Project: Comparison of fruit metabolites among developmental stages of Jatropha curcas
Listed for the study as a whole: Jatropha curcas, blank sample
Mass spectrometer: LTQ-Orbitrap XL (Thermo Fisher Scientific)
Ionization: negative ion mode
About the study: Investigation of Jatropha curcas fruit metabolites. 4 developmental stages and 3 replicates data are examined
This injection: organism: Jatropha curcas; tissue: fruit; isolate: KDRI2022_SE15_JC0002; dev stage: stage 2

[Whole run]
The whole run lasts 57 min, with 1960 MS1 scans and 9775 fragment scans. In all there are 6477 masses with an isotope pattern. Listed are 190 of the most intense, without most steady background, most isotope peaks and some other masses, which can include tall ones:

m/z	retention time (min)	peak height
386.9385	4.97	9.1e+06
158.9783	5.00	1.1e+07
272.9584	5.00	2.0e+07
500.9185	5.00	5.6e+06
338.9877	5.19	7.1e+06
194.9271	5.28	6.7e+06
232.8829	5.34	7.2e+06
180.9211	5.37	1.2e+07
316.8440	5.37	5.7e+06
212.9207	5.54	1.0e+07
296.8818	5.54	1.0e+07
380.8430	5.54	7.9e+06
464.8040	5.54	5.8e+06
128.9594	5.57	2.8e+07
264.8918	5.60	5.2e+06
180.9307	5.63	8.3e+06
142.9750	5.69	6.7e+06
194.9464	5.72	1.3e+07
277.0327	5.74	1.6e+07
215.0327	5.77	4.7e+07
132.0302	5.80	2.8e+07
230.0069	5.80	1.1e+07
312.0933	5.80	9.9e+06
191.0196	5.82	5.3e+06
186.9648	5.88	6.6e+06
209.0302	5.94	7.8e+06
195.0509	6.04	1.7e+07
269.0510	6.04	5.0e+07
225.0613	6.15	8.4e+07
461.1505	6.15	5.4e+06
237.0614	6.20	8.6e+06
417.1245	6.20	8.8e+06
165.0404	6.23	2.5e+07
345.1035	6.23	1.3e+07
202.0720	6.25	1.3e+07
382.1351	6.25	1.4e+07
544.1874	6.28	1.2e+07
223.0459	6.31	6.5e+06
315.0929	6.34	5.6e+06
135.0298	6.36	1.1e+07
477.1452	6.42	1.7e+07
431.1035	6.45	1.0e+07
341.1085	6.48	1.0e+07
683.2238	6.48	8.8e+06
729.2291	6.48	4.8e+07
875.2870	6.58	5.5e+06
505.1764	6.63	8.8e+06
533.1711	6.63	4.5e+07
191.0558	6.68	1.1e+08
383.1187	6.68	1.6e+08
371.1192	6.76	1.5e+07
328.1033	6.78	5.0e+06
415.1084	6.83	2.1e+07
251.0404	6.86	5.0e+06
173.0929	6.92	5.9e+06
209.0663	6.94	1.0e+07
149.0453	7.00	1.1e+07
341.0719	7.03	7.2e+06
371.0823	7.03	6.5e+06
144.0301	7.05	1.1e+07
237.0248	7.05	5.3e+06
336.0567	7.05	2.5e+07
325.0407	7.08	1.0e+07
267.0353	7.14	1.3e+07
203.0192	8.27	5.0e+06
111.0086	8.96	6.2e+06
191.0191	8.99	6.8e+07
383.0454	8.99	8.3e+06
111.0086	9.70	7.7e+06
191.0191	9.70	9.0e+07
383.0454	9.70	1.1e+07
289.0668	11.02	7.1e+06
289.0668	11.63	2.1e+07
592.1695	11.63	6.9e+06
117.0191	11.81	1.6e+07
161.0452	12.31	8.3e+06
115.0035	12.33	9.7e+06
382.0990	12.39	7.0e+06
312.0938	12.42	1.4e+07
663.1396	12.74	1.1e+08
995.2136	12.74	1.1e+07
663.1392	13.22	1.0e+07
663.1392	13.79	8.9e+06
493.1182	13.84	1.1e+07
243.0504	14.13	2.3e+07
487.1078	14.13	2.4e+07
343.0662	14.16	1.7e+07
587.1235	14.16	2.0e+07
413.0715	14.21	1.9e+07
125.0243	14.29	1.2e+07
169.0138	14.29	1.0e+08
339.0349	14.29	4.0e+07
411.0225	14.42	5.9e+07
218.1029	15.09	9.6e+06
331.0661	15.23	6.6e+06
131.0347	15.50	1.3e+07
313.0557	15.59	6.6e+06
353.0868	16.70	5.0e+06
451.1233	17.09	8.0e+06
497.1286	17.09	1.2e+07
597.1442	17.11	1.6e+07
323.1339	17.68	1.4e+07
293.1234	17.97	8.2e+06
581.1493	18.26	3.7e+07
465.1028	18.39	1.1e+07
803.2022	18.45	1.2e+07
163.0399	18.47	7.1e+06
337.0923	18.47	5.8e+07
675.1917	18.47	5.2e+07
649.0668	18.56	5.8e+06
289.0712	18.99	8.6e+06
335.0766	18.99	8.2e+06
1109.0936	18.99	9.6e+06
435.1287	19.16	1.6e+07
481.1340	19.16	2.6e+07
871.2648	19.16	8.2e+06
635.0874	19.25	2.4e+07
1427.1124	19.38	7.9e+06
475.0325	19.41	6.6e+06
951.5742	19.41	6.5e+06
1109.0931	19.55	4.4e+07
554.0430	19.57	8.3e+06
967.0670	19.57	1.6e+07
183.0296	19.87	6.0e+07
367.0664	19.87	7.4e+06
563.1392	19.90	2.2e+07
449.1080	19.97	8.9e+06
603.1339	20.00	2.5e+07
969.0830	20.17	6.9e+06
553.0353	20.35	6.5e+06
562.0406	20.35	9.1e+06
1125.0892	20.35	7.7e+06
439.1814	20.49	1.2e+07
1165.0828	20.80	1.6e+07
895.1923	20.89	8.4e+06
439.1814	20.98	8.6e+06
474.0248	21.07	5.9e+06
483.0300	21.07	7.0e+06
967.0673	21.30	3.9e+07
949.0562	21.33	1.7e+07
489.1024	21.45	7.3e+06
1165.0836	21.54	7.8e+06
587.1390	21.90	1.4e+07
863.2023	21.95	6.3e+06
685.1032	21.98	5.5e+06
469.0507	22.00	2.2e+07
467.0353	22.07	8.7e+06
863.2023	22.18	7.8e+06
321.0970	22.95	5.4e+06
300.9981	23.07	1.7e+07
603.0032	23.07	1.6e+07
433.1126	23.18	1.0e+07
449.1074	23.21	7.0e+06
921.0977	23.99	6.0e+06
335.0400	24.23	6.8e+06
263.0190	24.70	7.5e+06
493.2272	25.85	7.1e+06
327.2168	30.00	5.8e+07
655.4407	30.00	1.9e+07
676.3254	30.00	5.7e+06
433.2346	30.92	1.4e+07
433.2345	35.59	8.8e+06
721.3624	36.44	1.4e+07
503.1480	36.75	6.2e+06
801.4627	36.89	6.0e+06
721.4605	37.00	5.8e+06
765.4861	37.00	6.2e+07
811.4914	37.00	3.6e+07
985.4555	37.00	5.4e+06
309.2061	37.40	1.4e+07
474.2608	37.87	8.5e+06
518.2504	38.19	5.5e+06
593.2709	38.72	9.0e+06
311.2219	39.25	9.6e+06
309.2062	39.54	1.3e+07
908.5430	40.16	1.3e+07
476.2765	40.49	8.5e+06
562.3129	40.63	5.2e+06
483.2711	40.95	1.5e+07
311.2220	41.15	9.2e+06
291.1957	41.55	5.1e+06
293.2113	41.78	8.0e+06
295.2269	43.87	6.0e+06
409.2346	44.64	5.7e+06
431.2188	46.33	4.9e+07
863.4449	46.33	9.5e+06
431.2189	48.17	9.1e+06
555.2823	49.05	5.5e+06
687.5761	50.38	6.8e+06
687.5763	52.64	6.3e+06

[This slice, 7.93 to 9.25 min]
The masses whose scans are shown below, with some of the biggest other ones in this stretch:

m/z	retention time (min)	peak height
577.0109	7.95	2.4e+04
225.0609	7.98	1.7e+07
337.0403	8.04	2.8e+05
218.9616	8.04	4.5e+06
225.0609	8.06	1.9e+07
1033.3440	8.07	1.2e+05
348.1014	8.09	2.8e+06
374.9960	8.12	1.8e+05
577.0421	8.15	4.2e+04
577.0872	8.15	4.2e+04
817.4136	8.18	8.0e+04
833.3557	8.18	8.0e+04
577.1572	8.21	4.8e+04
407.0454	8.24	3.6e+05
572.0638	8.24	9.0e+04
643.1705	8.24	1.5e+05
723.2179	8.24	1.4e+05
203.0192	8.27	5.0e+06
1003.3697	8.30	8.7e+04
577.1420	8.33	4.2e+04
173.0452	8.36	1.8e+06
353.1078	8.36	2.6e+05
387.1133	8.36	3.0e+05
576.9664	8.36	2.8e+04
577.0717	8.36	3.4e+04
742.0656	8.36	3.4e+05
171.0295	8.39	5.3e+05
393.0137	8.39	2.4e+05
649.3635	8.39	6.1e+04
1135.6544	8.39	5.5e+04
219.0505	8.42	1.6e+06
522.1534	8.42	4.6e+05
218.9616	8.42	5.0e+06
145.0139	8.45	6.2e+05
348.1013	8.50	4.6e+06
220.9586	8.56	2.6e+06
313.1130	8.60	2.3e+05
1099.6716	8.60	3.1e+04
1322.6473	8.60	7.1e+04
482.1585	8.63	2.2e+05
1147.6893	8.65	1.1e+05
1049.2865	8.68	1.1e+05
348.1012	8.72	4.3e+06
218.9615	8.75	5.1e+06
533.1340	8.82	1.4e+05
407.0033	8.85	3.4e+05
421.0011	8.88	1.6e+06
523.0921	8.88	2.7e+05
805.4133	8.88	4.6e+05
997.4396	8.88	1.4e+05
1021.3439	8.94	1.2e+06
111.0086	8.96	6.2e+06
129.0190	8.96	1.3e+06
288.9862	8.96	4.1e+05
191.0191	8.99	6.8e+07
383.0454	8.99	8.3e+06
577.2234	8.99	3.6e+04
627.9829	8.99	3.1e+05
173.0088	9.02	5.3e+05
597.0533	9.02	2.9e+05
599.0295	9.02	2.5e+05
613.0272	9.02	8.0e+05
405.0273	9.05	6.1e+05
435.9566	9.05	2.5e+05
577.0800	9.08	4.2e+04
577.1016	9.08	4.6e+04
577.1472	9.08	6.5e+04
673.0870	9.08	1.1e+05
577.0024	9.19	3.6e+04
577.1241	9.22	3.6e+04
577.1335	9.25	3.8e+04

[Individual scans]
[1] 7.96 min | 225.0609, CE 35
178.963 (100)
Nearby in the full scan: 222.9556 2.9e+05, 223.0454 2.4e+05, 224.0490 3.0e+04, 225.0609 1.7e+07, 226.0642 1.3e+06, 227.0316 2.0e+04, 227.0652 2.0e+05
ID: Best ion formula, uncertain: C7H13O8-. This ion alone may not settle the call. Some main peaks are unassigned, so the spectrum may be mixed.

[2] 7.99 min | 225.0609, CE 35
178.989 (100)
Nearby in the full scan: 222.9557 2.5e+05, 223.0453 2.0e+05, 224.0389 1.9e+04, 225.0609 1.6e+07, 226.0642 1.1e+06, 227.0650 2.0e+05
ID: Best ion formula, uncertain: C7H13O8-. This ion alone may not settle the call. Some main peaks are unassigned, so the spectrum may be mixed.

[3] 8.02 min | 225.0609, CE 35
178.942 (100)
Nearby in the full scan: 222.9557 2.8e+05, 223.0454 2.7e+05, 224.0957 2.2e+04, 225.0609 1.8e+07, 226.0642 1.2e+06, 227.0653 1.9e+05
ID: Best ion formula, uncertain: C7H13O8-. This ion alone may not settle the call. Some main peaks are unassigned, so the spectrum may be mixed.

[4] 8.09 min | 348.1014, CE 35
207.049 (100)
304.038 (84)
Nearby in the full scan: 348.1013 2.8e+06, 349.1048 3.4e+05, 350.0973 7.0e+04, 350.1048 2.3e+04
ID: Tentatively Ampicillin, CC1(C)SC2C(NC(=O)C(N)c3ccccc3)C(=O)N2C1C(=O)O or a related isomer (C16H19N3O4S, [M-H]-). A better scan would help confirm this. Estimated probability 0.56.
Peak formulas, by exact mass:
- m/z 207.049 C11H11O2S-
- m/z 304.038 C13H10N3O4S-

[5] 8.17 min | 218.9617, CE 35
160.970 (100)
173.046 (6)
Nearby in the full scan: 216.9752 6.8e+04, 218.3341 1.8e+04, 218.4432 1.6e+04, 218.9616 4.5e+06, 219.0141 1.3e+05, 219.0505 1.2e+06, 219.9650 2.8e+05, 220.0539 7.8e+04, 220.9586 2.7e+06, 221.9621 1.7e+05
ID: Reads as inorganic or metal-containing ion. A better scan would help confirm this. Estimated probability 0.78.

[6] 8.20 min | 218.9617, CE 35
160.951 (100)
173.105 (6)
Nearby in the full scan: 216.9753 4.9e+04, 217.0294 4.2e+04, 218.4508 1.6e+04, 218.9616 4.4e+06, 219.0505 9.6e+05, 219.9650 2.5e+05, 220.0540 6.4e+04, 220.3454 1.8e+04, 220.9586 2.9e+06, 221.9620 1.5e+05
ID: Best ion formula, uncertain: C8H5Cl2O3-. A better scan would help confirm this. Some main peaks are unassigned, so the spectrum may be mixed.

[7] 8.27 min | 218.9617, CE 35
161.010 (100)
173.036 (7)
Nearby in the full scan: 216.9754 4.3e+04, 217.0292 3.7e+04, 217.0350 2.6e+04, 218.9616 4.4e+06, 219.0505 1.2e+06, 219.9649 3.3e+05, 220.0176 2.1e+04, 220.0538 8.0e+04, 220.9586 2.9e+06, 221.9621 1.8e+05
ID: Best ion formula, uncertain: C8H5Cl2O3-. A better scan would help confirm this. Some main peaks are unassigned, so the spectrum may be mixed.

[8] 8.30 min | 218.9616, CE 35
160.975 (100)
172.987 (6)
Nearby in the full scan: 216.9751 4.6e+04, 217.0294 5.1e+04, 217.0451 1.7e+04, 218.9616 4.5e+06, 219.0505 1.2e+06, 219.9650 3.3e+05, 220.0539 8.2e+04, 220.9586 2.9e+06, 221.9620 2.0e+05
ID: Composition C8H5Cl2O3-; not identified further. A better scan would help confirm this. Some main peaks are unassigned, so the spectrum may be mixed.

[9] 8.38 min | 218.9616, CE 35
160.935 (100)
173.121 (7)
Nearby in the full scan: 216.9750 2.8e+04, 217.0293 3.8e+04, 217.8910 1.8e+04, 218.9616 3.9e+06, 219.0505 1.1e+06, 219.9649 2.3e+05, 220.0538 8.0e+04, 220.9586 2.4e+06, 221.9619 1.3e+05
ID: Best ion formula, uncertain: C8H5Cl2O3-. A better scan would help confirm this. Some main peaks are unassigned, so the spectrum may be mixed.

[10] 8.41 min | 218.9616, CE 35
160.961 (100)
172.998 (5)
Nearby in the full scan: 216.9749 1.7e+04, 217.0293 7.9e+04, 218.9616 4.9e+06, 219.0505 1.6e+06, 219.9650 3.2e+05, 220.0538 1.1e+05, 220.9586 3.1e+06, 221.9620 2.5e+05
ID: Composition C8H5Cl2O3-; not identified further. A better scan would help confirm this. Some main peaks are unassigned, so the spectrum may be mixed.

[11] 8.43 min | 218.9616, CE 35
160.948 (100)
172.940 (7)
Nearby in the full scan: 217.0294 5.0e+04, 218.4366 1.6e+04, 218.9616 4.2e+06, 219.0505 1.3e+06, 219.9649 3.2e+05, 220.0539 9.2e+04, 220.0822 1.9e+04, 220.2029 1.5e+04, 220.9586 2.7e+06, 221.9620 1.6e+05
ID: Composition C8H5Cl2O3-; not identified further. A better scan would help confirm this. Some main peaks are unassigned, so the spectrum may be mixed.

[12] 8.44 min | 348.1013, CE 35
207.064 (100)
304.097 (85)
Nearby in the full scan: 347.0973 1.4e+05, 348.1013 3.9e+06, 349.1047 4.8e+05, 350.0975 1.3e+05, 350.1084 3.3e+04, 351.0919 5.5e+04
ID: Tentatively Ampicillin, CC1(C)SC2C(NC(=O)C(N)c3ccccc3)C(=O)N2C1C(=O)O or a related isomer (C16H19N3O4S, [M-H]-). A better scan would help confirm this. Estimated probability 0.68.

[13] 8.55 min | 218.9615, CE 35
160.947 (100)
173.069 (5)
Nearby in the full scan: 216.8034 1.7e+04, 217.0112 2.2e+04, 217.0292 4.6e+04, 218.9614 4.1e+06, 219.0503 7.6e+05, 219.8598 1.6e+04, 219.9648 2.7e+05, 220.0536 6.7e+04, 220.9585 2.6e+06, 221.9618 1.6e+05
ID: Best ion formula, uncertain: C8H5Cl2O3-. A better scan would help confirm this. Some main peaks are unassigned, so the spectrum may be mixed.

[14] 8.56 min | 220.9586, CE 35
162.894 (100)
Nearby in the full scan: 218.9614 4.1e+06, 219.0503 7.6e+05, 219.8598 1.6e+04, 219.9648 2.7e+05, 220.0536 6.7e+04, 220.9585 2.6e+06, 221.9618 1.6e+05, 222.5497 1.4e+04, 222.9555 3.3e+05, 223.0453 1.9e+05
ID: Best ion formula, uncertain: C8H5Cl2O3-. The selected precursor is its M+2 isotope peak.

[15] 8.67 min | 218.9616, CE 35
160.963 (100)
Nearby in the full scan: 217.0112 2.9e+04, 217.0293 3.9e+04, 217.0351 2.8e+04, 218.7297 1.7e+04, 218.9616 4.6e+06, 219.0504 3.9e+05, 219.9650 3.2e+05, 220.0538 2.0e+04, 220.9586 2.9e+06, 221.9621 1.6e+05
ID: Composition C8H5Cl2O3-; not identified further. A better scan would help confirm this. Some main peaks are unassigned, so the spectrum may be mixed.

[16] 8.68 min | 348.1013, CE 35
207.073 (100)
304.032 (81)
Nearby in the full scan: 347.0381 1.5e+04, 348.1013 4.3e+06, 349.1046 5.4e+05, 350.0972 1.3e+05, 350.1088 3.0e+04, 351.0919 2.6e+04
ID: Tentatively Ampicillin, CC1(C)SC2C(NC(=O)C(N)c3ccccc3)C(=O)N2C1C(=O)O or a related isomer (C16H19N3O4S, [M-H]-). A better scan would help confirm this. Estimated probability 0.56.

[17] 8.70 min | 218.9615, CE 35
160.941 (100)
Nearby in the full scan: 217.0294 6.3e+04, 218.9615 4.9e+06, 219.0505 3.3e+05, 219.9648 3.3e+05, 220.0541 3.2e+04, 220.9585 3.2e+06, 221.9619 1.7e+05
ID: Best ion formula, uncertain: C8H5Cl2O3-. A better scan would help confirm this. Some main peaks are unassigned, so the spectrum may be mixed.

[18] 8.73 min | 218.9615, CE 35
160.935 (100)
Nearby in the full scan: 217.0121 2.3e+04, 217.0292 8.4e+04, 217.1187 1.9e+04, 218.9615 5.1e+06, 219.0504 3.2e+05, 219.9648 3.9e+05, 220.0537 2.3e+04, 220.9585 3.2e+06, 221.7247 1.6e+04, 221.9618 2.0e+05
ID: Composition C8H5Cl2O3-; not identified further. A better scan would help confirm this. Some main peaks are unassigned, so the spectrum may be mixed.

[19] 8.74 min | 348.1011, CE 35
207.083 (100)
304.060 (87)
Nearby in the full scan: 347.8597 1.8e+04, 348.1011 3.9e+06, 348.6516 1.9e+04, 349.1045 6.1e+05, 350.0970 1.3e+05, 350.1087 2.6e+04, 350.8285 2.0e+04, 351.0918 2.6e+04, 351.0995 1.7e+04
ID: Tentatively Ampicillin, CC1(C)SC2C(NC(=O)C(N)c3ccccc3)C(=O)N2C1C(=O)O or a related isomer (C16H19N3O4S, [M-H]-). A better scan would help confirm this. Estimated probability 0.56.

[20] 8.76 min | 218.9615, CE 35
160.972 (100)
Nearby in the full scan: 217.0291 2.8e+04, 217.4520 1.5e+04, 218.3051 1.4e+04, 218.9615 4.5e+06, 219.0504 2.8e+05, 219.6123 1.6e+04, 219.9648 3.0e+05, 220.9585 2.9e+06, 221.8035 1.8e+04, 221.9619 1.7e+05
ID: Best ion formula, uncertain: C8H5Cl2O3-. A better scan would help confirm this. Some main peaks are unassigned, so the spectrum may be mixed.

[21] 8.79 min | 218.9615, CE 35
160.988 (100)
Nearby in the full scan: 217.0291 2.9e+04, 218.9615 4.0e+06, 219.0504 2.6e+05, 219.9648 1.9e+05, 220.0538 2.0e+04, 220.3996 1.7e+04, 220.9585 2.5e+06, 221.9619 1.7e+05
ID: Best ion formula, uncertain: C8H5Cl2O3-. A better scan would help confirm this. Some main peaks are unassigned, so the spectrum may be mixed.

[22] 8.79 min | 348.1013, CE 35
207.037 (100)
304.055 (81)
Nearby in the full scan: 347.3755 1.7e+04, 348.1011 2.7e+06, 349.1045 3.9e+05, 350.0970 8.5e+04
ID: Tentatively Ampicillin, CC1(C)SC2C(NC(=O)C(N)c3ccccc3)C(=O)N2C1C(=O)O or a related isomer (C16H19N3O4S, [M-H]-). A better scan would help confirm this. Estimated probability 0.56.

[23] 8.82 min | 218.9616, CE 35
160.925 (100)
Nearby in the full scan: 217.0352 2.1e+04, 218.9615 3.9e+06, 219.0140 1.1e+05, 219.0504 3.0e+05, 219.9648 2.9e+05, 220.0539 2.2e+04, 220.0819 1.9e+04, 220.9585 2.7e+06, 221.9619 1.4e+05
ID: Best ion formula, uncertain: C8H5Cl2O3-. A better scan would help confirm this. Some main peaks are unassigned, so the spectrum may be mixed.

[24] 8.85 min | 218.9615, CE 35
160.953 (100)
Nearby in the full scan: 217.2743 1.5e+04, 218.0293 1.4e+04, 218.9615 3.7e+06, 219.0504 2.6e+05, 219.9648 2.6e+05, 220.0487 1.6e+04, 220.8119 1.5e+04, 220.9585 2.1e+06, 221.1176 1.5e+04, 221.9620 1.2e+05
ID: Composition C8H5Cl2O3-; not identified further. A better scan would help confirm this. Some main peaks are unassigned, so the spectrum may be mixed.

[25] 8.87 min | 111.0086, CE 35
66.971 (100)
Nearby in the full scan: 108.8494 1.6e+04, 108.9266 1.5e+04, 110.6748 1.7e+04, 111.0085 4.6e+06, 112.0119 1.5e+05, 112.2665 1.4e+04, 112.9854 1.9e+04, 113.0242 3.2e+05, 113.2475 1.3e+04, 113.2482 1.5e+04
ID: Best ion formula, uncertain: C5H3O3-. May be an in-source fragment. Some main peaks are unassigned, so the spectrum may be mixed.

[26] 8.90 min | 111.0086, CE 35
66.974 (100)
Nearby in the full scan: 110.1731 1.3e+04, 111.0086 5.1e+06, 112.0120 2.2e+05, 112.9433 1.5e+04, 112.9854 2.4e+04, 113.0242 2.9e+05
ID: Best ion formula, uncertain: C5H3O3-. May be an in-source fragment. Some main peaks are unassigned, so the spectrum may be mixed.

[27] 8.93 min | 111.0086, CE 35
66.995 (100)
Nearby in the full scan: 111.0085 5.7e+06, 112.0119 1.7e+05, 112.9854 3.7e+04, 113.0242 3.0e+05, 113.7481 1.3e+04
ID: Best ion formula, uncertain: C5H3O3-. May be an in-source fragment. Some main peaks are unassigned, so the spectrum may be mixed.

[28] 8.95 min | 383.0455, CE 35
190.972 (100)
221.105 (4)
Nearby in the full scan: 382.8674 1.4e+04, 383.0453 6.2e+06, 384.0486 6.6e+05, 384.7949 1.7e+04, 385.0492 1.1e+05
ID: Composition C12H15O14-; not identified further. This ion alone may not settle the call. Some main peaks are unassigned, so the spectrum may be mixed.

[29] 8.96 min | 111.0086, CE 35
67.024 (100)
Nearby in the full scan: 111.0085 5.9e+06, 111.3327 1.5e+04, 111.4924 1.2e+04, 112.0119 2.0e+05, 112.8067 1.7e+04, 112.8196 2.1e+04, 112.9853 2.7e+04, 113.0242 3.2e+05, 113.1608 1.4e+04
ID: Best ion formula, uncertain: C5H3O3-. A better scan would help confirm this. Some main peaks are unassigned, so the spectrum may be mixed.

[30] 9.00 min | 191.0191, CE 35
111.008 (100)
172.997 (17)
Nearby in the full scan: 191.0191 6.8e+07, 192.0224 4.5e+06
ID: Ion C6H7O7-, likely [M-H]- of C6H8O7; structure open. Estimated probability 0.70.
Peak formulas, by exact mass:
- m/z 111.008 C5H3O3-
Possible structures for C6H8O7 [M-H]- (probability):
- Citric acid, O=C(O)CC(O)(CC(=O)O)C(=O)O, p=0.32
- Glucaro-1,4-lactone, O=C1OC(C(O)C(=O)O)C(O)C1O, p=0.09
- Isocitric acid, O=C(O)CC(C(=O)O)C(O)C(=O)O, p=0.04
- not listed, p=0.55

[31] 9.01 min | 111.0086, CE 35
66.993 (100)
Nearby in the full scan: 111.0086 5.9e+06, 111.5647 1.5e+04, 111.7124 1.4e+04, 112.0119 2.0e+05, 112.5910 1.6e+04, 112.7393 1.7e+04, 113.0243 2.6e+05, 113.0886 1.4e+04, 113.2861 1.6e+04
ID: Elutes with scan 30, whose fragments include this mass, so it may be a piece formed before the scan. Going by this scan only: Best ion formula, uncertain: C5H3O3-. May be an in-source fragment. Some main peaks are unassigned, so the spectrum may be mixed.

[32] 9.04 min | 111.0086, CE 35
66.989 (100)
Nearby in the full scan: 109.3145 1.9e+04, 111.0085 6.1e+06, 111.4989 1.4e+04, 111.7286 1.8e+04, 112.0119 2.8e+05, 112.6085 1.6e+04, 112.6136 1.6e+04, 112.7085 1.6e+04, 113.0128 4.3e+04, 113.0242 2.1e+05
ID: Elutes with scan 30, which has this ion among its fragments, so it may be a piece formed before the scan. Without that clue: Best ion formula, uncertain: C5H3O3-. May be an in-source fragment. Some main peaks are unassigned, so the spectrum may be mixed.

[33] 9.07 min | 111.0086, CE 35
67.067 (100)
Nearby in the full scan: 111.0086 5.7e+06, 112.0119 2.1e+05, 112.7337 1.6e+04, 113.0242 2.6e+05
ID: Elutes with scan 30, which has this ion among its fragments, so it may be a piece formed before the scan. From this scan alone: Best ion formula, uncertain: C5H3O3-. May be an in-source fragment. Some main peaks are unassigned, so the spectrum may be mixed.

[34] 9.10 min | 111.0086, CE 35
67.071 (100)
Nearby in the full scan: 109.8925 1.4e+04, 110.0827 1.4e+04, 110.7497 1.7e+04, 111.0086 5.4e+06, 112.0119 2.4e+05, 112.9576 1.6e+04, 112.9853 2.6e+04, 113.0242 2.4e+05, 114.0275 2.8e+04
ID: Comes out with scan 30, which has this ion among its fragments, so it may be a piece broken off in the ion source. From this scan alone: Best ion formula, uncertain: C5H3O3-. May be an in-source fragment. Some main peaks are unassigned, so the spectrum may be mixed.

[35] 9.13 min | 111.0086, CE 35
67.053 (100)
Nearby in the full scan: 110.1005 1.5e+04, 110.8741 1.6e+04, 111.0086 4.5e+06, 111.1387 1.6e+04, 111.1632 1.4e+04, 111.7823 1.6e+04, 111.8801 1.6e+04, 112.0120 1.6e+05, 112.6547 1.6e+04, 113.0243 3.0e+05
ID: Comes out with scan 30, which has this ion among its fragments, so it may be a piece formed before the scan. Without that clue: Best ion formula, uncertain: C5H3O3-. May be an in-source fragment. Some main peaks are unassigned, so the spectrum may be mixed.

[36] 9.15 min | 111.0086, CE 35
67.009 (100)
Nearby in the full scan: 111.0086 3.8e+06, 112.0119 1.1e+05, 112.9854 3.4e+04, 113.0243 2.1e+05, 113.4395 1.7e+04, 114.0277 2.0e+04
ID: Appears at about the same time as scan 30, whose fragments include this mass, so it may be a piece formed before the scan. Without that clue: Best ion formula, uncertain: C5H3O3-. May be an in-source fragment. Some main peaks are unassigned, so the spectrum may be mixed.

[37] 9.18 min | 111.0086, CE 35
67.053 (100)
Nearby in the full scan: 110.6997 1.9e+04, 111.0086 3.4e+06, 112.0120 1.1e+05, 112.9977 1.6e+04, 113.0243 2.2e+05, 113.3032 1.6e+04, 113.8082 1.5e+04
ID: Appears at about the same time as scan 30, whose fragments include this mass, so it may be a piece formed before the scan. Without that clue: Composition C5H3O3-; not identified further. A better scan would help confirm this. Some main peaks are unassigned, so the spectrum may be mixed.

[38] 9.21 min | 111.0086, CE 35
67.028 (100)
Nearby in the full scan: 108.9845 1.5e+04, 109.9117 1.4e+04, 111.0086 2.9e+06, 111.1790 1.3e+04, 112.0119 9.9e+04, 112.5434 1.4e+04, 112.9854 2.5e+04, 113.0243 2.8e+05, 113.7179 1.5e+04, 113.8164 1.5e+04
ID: This mass peaks at the same time as that of scan 30, which has this ion among its fragments, so it may be a piece broken off in the ion source. Going by this scan only: Composition C5H3O3-; not identified further. A better scan would help confirm this. Some main peaks are unassigned, so the spectrum may be mixed.

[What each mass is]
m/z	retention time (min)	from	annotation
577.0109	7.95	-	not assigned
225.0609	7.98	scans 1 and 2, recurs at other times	tentatively C7H13O8- (the spectrum may be mixed) (perhaps background, or a peak's tail)
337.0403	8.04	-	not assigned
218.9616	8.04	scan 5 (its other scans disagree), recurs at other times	probably an inorganic or metal-containing ion (perhaps background, or a peak's tail)
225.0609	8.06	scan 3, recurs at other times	tentatively C7H13O8- (the spectrum may be mixed) (perhaps background, or a peak's tail)
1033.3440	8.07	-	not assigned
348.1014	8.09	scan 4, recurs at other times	tentatively Ampicillin or an isomer, C16H19N3O4S [M-H]- (perhaps background, or a peak's tail)
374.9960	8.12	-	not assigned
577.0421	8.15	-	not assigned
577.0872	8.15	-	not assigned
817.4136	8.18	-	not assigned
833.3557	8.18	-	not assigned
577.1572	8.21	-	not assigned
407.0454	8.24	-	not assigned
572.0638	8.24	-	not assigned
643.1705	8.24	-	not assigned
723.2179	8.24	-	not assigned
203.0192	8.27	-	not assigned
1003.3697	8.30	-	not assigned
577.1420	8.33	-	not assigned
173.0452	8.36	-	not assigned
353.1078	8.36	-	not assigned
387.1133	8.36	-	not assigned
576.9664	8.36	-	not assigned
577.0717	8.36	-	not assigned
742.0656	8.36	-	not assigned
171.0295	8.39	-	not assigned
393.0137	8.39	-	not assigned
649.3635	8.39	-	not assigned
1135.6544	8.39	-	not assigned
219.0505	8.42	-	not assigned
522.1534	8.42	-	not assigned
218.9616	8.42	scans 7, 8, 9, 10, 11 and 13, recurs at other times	tentatively C8H5Cl2O3- (the spectrum may be mixed) (perhaps background, or a peak's tail)
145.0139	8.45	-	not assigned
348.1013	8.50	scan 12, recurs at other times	tentatively Ampicillin or an isomer, C16H19N3O4S [M-H]- (perhaps background, or a peak's tail)
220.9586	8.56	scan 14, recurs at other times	perhaps an isotope peak of C8H5Cl2O3- (perhaps background, or a peak's tail)
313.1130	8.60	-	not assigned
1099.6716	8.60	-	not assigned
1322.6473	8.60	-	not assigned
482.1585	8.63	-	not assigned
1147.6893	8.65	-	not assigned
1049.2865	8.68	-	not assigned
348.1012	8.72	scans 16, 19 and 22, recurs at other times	tentatively Ampicillin or an isomer, C16H19N3O4S [M-H]- (perhaps background, or a peak's tail)
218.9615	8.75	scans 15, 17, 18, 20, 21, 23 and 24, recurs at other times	probably C8H5Cl2O3- (the spectrum may be mixed) (perhaps background, or a peak's tail)
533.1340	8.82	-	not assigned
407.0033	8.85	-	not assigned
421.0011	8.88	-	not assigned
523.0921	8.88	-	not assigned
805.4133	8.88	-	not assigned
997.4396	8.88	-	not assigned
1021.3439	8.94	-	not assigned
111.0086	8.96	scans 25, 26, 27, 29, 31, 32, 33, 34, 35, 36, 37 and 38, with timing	C5H3O3-, probably an in-source fragment of the molecule that gives 191.0191 (C6H8O7)
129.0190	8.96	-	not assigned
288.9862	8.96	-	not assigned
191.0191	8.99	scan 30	probably C6H8O7 [M-H]-
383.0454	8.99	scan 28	probably C12H15O14- (the spectrum may be mixed)
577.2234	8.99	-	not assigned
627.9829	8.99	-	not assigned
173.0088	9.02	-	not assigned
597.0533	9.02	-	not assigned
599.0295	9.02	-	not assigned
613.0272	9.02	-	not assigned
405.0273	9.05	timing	probably [2M+Na-2H]- of the molecule that gives 191.0191 (C6H8O7)
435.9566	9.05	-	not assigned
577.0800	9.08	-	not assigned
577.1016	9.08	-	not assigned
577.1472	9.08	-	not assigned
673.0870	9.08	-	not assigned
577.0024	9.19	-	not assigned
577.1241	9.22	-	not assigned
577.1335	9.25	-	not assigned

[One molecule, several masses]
- At 8.99 min, 3 masses probably come from one molecule, C6H8O7: 191.0191 [M-H]-, 405.0273 [2M+Na-2H]- and 111.0086 fragment.